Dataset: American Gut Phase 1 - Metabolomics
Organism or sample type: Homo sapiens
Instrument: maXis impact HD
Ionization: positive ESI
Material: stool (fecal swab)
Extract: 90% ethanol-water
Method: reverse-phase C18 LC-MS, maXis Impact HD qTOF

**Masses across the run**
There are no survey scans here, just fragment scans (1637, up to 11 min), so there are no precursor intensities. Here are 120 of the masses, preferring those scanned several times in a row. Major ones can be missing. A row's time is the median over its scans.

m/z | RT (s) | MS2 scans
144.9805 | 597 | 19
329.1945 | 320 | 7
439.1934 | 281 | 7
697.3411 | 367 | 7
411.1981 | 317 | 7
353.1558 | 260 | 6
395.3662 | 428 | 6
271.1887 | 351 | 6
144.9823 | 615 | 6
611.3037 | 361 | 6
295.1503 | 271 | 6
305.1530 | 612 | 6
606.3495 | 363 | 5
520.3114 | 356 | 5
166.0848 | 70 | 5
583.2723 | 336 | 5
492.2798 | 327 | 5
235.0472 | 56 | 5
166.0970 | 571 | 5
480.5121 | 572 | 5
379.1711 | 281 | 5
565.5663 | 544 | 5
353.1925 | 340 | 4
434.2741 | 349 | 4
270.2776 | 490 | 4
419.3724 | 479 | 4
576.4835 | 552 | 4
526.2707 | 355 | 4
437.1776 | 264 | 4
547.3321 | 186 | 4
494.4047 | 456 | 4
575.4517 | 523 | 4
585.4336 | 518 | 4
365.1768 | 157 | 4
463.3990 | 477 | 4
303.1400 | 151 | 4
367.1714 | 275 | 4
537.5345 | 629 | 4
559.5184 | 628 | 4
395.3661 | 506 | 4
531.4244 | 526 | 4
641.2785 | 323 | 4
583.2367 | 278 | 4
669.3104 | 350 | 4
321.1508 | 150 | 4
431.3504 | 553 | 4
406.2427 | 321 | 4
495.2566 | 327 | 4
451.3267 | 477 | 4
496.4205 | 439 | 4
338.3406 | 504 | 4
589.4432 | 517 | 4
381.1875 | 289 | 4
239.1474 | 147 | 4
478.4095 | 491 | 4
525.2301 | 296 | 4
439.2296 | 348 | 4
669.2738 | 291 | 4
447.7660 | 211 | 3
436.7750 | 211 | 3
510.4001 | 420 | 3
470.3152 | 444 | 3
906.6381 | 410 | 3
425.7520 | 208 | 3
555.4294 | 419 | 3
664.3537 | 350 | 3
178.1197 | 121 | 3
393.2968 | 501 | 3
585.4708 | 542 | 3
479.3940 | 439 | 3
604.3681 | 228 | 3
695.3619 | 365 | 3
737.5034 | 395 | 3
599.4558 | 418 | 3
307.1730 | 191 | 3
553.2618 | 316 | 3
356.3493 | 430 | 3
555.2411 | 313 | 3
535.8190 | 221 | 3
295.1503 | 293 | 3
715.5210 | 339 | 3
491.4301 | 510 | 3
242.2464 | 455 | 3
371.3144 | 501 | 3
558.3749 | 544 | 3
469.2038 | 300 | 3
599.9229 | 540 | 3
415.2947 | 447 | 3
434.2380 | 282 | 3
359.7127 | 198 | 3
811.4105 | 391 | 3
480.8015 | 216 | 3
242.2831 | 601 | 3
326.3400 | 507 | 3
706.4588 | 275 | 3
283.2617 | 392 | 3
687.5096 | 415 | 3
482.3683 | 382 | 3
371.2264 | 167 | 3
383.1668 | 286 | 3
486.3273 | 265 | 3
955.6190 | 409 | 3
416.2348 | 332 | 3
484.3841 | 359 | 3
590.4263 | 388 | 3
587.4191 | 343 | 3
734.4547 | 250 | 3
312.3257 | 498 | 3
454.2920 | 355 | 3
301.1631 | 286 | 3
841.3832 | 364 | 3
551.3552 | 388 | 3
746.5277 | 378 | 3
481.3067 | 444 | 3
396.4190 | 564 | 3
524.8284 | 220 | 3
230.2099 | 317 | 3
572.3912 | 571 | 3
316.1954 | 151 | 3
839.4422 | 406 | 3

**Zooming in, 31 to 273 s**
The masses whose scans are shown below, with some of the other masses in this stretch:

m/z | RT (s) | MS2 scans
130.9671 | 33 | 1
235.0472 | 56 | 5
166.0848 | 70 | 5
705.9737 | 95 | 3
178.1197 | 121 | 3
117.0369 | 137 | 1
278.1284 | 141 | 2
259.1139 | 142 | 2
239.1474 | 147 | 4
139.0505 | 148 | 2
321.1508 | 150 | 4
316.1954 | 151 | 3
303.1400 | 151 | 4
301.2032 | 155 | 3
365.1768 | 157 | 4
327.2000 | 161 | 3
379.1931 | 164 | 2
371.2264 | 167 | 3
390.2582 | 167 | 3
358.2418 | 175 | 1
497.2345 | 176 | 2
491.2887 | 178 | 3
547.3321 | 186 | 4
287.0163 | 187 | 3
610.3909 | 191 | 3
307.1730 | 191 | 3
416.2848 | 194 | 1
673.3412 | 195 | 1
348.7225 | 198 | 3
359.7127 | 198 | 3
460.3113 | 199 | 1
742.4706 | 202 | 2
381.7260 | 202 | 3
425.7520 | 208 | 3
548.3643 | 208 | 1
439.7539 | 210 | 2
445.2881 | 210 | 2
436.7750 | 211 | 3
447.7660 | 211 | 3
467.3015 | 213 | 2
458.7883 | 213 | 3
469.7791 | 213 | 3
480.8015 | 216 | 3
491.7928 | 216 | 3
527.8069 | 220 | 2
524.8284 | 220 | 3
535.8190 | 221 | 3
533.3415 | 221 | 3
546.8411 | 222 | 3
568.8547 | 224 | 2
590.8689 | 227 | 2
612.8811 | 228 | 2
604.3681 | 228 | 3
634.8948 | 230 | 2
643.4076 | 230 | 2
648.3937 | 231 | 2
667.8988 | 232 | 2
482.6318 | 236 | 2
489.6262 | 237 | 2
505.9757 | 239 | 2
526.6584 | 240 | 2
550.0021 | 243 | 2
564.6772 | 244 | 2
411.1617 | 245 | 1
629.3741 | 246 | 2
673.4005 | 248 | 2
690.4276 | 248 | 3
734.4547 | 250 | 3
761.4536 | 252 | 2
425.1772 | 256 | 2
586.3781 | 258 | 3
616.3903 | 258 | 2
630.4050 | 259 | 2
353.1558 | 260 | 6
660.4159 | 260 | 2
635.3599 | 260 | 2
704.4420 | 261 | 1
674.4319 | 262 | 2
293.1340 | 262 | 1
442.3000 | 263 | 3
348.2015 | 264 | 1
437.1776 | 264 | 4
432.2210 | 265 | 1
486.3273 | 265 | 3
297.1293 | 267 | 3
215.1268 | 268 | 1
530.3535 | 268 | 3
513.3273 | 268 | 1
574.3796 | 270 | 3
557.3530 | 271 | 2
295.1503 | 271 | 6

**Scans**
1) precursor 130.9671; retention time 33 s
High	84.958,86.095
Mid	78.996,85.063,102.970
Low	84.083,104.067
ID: Likely inorganic or metal-containing ion.

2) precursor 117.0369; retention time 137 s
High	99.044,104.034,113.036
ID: Ion formula probably C5H9OS+. Some main peaks are unassigned, so the spectrum may be mixed.

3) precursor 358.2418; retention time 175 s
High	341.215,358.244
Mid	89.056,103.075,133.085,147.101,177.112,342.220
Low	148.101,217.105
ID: Ion C15H36NO8+, likely [M+NH4]+ of C15H32O8; structure open. Likely class: Organooxygen compounds.
Fragment ions: 358.244 C15H36NO8+ precursor; 341.215 C15H33O8+ (NH3 lost); 147.101 C7H15O3+; 103.075 C5H11O2+
Candidates for C15H32O8 [M+NH4]+, with the chance of each: COCCOCCOCCOCCOCCOCCOCCO 45%; OCCCOCCOCCOCCOCCOCCOCCO 25%; CC(O)COCCOCCOCCOCCOCCOCCO 3%; none of these 27%

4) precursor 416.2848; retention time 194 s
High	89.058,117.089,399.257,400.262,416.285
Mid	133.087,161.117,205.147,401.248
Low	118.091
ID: Ion formula probably C18H42NO9+.

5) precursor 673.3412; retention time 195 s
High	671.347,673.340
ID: Ion formula probably C28H58KO15+. This ion alone may not settle the call.

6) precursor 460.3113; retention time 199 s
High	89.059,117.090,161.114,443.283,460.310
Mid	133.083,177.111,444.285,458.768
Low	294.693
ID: Ion formula probably C20H46NO10+.
Fragment ions: 460.310 C20H46NO10+ precursor; 443.283 C20H43O10+ (NH3 lost); 117.090 C6H13O2+; 89.059 C4H9O2+
Candidates for C20H42O10 [M+NH4]+, with the chance of each: PEG-10EO, CCOCCOCCOCCOCCOCCOCCOCCOCCOCCO 44%; none of these 56%

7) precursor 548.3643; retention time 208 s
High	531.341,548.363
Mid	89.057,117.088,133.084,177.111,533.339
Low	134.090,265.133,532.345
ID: Unassigned.

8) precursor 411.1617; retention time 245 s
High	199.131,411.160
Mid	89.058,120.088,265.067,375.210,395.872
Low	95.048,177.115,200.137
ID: Ion formula probably C18H28NaO9+. This spectrum alone may not be enough to confirm it.

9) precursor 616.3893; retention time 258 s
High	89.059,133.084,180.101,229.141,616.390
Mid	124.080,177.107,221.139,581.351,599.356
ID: Ion formula probably C28H58NO13+. A better scan would help confirm this. Some main peaks are unassigned, so the spectrum may be mixed.

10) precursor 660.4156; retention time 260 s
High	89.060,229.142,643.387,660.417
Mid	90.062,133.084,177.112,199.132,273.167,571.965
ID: Ion formula probably C30H62NO14+. A better scan would help confirm this.

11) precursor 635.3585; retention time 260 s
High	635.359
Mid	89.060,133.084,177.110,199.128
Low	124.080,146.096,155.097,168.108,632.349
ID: Ion formula probably C29H56NaO13+. This ion alone may not settle the call.

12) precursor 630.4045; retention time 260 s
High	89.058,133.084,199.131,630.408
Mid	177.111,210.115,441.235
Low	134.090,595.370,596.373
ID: Ion formula probably C29H60NO13+. A better scan would help confirm this.

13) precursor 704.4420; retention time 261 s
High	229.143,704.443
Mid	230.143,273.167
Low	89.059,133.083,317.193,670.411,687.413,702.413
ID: Ion C32H66NO15+, likely [M+NH4]+ of C32H62O15; structure open. A better scan would help confirm this.
Fragment ions: 704.443 C32H66NO15+ precursor; 687.413 C32H63O15+ (NH3 lost); 273.167 C14H25O5+; 229.143 C12H21O4+; 89.059 C4H9O2+
Candidates for C32H62O15 [M+NH4]+, with the chance of each: O=C(O)CCCCCCCCC(=O)OCCOCCOCCOCCOCCOCCOCCOCCOCCOCCOCCO (in silico) 9%; O=C(CCCCCCCCC(=O)OCCOCCOCCOCCOCCOCCO)OCCOCCOCCOCCOCCO (in silico) 3%; none of these 88%

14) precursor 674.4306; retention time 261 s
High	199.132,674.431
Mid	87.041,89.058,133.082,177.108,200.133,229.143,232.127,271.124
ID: Ion formula probably C31H64NO14+. A better scan would help confirm this.

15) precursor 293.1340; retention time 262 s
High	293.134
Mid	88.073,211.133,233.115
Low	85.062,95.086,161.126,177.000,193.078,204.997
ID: Ion formula probably C14H22NaO5+. A better scan would help confirm this.

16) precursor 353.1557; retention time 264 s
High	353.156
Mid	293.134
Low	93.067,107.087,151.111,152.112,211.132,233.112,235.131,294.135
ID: The ion is C16H26NaO7+. A better scan would help confirm this.
Fragment ions: 353.156 C16H26NaO7+ precursor; 293.134 C14H22NaO5+ (C2H4O2 lost); 211.132 C12H19O3+; 151.111 C10H15O+

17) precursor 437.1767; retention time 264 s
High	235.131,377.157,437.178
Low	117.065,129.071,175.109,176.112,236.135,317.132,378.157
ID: The ion is C20H30NaO9+. A better scan would help confirm this.
Fragment ions: 437.178 C20H30NaO9+ precursor; 377.157 C18H26NaO7+ (C2H4O2 lost); 175.109 C10H16NaO+

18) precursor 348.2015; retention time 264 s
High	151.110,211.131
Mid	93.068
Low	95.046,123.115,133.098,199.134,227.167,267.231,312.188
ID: Ion formula probably C16H30NO7+. A better scan would help confirm this.

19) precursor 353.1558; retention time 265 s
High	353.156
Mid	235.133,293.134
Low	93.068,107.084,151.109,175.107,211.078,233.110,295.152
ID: Ion formula probably C16H26NaO7+.
Fragment ions: 353.156 C16H26NaO7+ precursor; 293.134 C14H22NaO5+ (C2H4O2 lost); 235.133 C14H19O3+; 151.109 C8H16NaO+; 107.084 C8H11+

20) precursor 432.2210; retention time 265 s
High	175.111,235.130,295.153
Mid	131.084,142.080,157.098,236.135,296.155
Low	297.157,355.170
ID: Ion formula probably C20H34NO9+. A better scan would help confirm this. Some main peaks are unassigned, so the spectrum may be mixed.

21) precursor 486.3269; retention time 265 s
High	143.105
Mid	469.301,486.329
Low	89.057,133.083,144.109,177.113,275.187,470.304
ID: Ion formula probably C22H48NO10+. This ion alone may not settle the call. Some main peaks are unassigned, so the spectrum may be mixed.

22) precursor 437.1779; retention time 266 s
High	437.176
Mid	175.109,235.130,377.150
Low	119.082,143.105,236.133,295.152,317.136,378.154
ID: The ion is C20H30NaO9+. A better scan would help confirm this.

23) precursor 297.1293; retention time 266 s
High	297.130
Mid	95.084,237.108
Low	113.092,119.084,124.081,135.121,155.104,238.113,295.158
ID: Ion C13H22NaO6+, likely [M+Na]+ of C13H22O6; structure open. A better scan would help confirm this.
Fragment ions: 297.130 C13H22NaO6+ precursor; 237.108 C11H18NaO4+ (C2H4O2 lost); 155.104 C7H16NaO2+
Candidates for C13H22O6 [M+Na]+, with the chance of each: 2,2-bis(acetyloxymethyl)pentyl acetate, CCCC(COC(C)=O)(COC(C)=O)COC(C)=O 21%; CCCCC(OC(C)=O)C(COC(C)=O)OC(C)=O (in silico) 4%; 4,7-diacetyloxyheptyl acetate, CC(=O)OCCCC(CCCOC(C)=O)OC(C)=O 3%; (3,5-diacetyloxy-2,4-dimethylpentyl) acetate, CC(=O)OCC(C)C(OC(C)=O)C(C)COC(C)=O 3%; none of these 69%

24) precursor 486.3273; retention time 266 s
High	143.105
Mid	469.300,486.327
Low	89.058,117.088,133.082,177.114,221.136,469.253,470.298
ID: Ion formula probably C22H48NO10+. This ion alone may not settle the call.

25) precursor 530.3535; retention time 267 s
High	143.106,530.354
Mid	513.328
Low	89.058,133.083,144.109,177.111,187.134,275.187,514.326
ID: [M+NH4]+ of C24H48O11, probably CCCCCC(=O)OCCOCCOCCOCCOCCOCCOCCOCCOCCO.
Fragment ions: 530.354 C24H52NO11+ precursor; 513.328 C24H49O11+ (NH3 lost); 143.106 C8H15O2+ (*CCOC(=O)CCCCC)
Candidates for C24H48O11 [M+NH4]+, with the chance of each: CCCCCC(=O)OCCOCCOCCOCCOCCOCCOCCOCCOCCO 72%; none of these 28%

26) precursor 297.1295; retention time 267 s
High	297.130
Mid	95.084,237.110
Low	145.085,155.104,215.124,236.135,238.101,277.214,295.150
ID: Ion C13H22NaO6+, likely [M+Na]+ of C13H22O6; structure open. A better scan would help confirm this.
Fragment ions: 297.130 C13H22NaO6+ precursor; 237.110 C11H18NaO4+ (C2H4O2 lost); 215.124 C9H20NaO4+ (C4H2O2 lost); 155.104 C7H16NaO2+; 145.085 C7H13O3+
Candidates for C13H22O6 [M+Na]+, with the chance of each: 2,2-bis(acetyloxymethyl)pentyl acetate, CCCC(COC(C)=O)(COC(C)=O)COC(C)=O 21%; CCCCC(OC(C)=O)C(COC(C)=O)OC(C)=O (in silico) 4%; 4,7-diacetyloxyheptyl acetate, CC(=O)OCCCC(CCCOC(C)=O)OC(C)=O 3%; (3,5-diacetyloxy-2,4-dimethylpentyl) acetate, CC(=O)OCC(C)C(OC(C)=O)C(C)COC(C)=O 3%; none of these 69%

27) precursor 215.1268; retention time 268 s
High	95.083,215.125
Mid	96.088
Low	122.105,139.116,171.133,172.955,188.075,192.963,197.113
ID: The ion is C11H19O4+. A better scan would help confirm this. Some main peaks are unassigned, so the spectrum may be mixed.

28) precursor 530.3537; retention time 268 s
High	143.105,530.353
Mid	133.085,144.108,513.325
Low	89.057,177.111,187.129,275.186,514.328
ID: The ion is C24H52NO11+. A better scan would help confirm this. Some main peaks are unassigned, so the spectrum may be mixed.

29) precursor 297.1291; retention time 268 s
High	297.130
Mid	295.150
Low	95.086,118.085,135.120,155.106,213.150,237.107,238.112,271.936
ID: The ion is C13H22NaO6+. A better scan would help confirm this.

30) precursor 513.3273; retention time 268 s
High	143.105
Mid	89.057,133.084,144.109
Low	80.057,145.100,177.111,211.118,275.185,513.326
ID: Appears at about the same time as scan 25, and together they fit one molecule, C24H48O11, as [M+NH4]+ there and [M+H]+ here. The ion is then C24H49O11+.

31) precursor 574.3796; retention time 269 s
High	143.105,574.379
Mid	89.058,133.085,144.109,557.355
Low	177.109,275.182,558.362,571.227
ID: The ion is C26H56NO12+. A better scan would help confirm this.

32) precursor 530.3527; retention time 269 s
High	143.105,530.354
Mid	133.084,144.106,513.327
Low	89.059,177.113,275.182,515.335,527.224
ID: Ion formula probably C24H52NO11+. A better scan would help confirm this. Some main peaks are unassigned, so the spectrum may be mixed.

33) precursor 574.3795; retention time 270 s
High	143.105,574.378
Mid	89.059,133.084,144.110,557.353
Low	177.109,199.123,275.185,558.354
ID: The ion is C26H56NO12+. A better scan would help confirm this. Some main peaks are unassigned, so the spectrum may be mixed.

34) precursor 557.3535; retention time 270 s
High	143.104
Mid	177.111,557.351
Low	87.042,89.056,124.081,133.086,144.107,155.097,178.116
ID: The ion is C26H53O12+. A better scan would help confirm this. Some main peaks are unassigned, so the spectrum may be mixed.

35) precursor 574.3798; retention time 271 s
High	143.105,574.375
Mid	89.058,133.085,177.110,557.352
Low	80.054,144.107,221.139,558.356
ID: Ion formula probably C26H56NO12+. A better scan would help confirm this. Some main peaks are unassigned, so the spectrum may be mixed.

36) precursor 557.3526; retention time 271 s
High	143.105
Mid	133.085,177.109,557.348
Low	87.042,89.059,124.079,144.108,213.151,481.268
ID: Ion C26H53O12+, likely [M+H]+ of C26H52O12; structure open. Some main peaks are unassigned, so the spectrum may be mixed.

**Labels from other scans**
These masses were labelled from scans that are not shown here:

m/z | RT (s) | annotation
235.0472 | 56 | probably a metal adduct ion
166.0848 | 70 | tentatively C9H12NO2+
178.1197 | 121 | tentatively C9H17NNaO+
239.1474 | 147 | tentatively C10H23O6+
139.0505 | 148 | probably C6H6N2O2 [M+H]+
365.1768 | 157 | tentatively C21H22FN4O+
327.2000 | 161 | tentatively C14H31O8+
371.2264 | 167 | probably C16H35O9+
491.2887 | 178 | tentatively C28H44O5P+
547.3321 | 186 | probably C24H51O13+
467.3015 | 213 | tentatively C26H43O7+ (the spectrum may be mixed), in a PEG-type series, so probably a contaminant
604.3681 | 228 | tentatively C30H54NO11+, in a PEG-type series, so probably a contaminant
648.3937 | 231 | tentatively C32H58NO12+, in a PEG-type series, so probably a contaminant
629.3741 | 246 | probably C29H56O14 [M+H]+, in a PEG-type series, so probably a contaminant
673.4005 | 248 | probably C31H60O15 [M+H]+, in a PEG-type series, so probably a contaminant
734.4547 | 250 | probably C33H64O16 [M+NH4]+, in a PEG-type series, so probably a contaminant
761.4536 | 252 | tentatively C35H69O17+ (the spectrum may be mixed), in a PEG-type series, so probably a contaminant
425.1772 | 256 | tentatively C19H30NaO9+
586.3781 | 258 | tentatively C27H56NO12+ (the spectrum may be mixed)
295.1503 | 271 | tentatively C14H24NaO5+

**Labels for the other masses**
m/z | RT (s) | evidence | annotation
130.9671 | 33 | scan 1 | probably an inorganic or metal-containing ion
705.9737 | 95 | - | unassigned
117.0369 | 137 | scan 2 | tentatively C5H9OS+ (the spectrum may be mixed)
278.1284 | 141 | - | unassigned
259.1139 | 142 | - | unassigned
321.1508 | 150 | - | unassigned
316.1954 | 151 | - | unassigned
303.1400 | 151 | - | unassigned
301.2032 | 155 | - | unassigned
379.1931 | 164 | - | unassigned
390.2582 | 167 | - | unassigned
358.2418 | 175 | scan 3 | probably C15H32O8 [M+NH4]+
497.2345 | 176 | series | likely a PEG-type polymer or detergent, in a series 44.026 Da apart in neutral mass
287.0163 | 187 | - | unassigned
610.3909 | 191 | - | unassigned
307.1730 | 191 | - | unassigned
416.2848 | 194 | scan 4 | tentatively C18H42NO9+, in a PEG-type series, so probably a contaminant
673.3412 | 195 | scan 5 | tentatively C28H58KO15+
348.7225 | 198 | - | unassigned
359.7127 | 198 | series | likely a PEG-type polymer or detergent, in a series 44.026 Da apart in neutral mass
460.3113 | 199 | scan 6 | tentatively C20H46NO10+, in a PEG-type series, so probably a contaminant
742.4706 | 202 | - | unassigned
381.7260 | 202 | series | likely a PEG-type polymer or detergent, in a series 44.026 Da apart in neutral mass
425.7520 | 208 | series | likely a PEG-type polymer or detergent, in a series 44.026 Da apart in neutral mass
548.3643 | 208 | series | likely a PEG-type polymer or detergent, in a series 44.026 Da apart in neutral mass
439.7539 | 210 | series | likely a PEG-type polymer or detergent, in a series 44.026 Da apart in neutral mass
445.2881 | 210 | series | likely a PEG-type polymer or detergent, in a series 44.026 Da apart in neutral mass
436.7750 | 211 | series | likely a PEG-type polymer or detergent, in a series 44.026 Da apart in neutral mass
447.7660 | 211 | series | likely a PEG-type polymer or detergent, in a series 44.026 Da apart in neutral mass
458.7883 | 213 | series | likely a PEG-type polymer or detergent, in a series 44.026 Da apart in neutral mass
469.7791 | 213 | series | likely a PEG-type polymer or detergent, in a series 44.026 Da apart in neutral mass
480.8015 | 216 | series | likely a PEG-type polymer or detergent, in a series 44.026 Da apart in neutral mass
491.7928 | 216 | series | likely a PEG-type polymer or detergent, in a series 44.026 Da apart in neutral mass
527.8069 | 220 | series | likely a PEG-type polymer or detergent, in a series 44.026 Da apart in neutral mass
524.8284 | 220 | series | likely a PEG-type polymer or detergent, in a series 44.026 Da apart in neutral mass
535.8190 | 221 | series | likely a PEG-type polymer or detergent, in a series 44.026 Da apart in neutral mass
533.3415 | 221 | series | likely a PEG-type polymer or detergent, in a series 44.026 Da apart in neutral mass
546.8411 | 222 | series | likely a PEG-type polymer or detergent, in a series 44.026 Da apart in neutral mass
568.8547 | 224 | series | likely a PEG-type polymer or detergent, in a series 44.026 Da apart in neutral mass
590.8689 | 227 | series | likely a PEG-type polymer or detergent, in a series 44.026 Da apart in neutral mass
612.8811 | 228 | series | likely a PEG-type polymer or detergent, in a series 44.026 Da apart in neutral mass
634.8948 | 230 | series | likely a PEG-type polymer or detergent, in a series 44.026 Da apart in neutral mass
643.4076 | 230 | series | likely a PEG-type polymer or detergent, in a series 44.026 Da apart in neutral mass
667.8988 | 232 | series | likely a PEG-type polymer or detergent, in a series 44.026 Da apart in neutral mass
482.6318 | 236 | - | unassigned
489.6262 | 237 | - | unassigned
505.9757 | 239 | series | likely a PEG-type polymer or detergent, in a series 44.026 Da apart in neutral mass
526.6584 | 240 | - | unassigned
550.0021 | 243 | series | likely a PEG-type polymer or detergent, in a series 44.026 Da apart in neutral mass
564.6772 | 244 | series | likely a PEG-type polymer or detergent, in a series 44.026 Da apart in neutral mass
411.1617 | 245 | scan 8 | tentatively C18H28NaO9+
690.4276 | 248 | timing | probably [M+NH4]+ of the molecule that gives 673.4005 (C31H60O15), in a PEG-type series, so probably a contaminant
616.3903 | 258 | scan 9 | tentatively C28H58NO13+ (the spectrum may be mixed), in a PEG-type series, so probably a contaminant
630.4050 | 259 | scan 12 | tentatively C29H60NO13+
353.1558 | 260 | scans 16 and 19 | probably C16H26NaO7+
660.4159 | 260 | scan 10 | tentatively C30H62NO14+, in a PEG-type series, so probably a contaminant
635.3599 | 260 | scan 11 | tentatively C29H56NaO13+
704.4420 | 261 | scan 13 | probably C32H62O15 [M+NH4]+, in a PEG-type series, so probably a contaminant
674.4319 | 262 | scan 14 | tentatively C31H64NO14+
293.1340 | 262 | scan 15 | tentatively C14H22NaO5+
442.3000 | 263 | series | likely a PEG-type polymer or detergent, in a series 44.026 Da apart in neutral mass
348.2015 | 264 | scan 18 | tentatively C16H30NO7+
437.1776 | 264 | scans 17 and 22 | probably C20H30NaO9+
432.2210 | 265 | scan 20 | tentatively C20H34NO9+ (the spectrum may be mixed)
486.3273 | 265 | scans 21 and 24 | tentatively C22H48NO10+ (the spectrum may be mixed), in a PEG-type series, so probably a contaminant
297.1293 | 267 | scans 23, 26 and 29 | probably C13H22O6 [M+Na]+
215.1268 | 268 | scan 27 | probably C11H19O4+ (the spectrum may be mixed)
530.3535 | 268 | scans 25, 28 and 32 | likely CCCCCC(=O)OCCOCCOCCOCCOCCOCCOCCOCCOCCO, C24H48O11 [M+NH4]+, usually a lab contaminant
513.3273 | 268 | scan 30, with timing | probably [M+H]+ of the molecule that gives 530.3535 (likely CCCCCC(=O)OCCOCCOCCOCCOCCOCCOCCOCCOCCO), usually a lab contaminant
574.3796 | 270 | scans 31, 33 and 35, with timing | probably [M+NH4]+ of the molecule that gives 557.3530 (C26H52O12), in a PEG-type series, so probably a contaminant
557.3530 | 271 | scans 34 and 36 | probably C26H52O12 [M+H]+ (the spectrum may be mixed), in a PEG-type series, so probably a contaminant

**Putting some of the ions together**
- At 248 s, 2 masses probably come from one molecule, C31H60O15, in a PEG-type series, so probably a contaminant: 673.4005 [M+H]+ and 690.4276 [M+NH4]+.
- At 268 s, 2 masses probably come from one molecule, likely CCCCCC(=O)OCCOCCOCCOCCOCCOCCOCCOCCOCCO (C24H48O11), usually a lab contaminant: 530.3535 [M+NH4]+ and 513.3273 [M+H]+.
- At 271 s, 2 masses probably come from one molecule, C26H52O12, in a PEG-type series, so probably a contaminant: 557.3530 [M+H]+ and 574.3796 [M+NH4]+.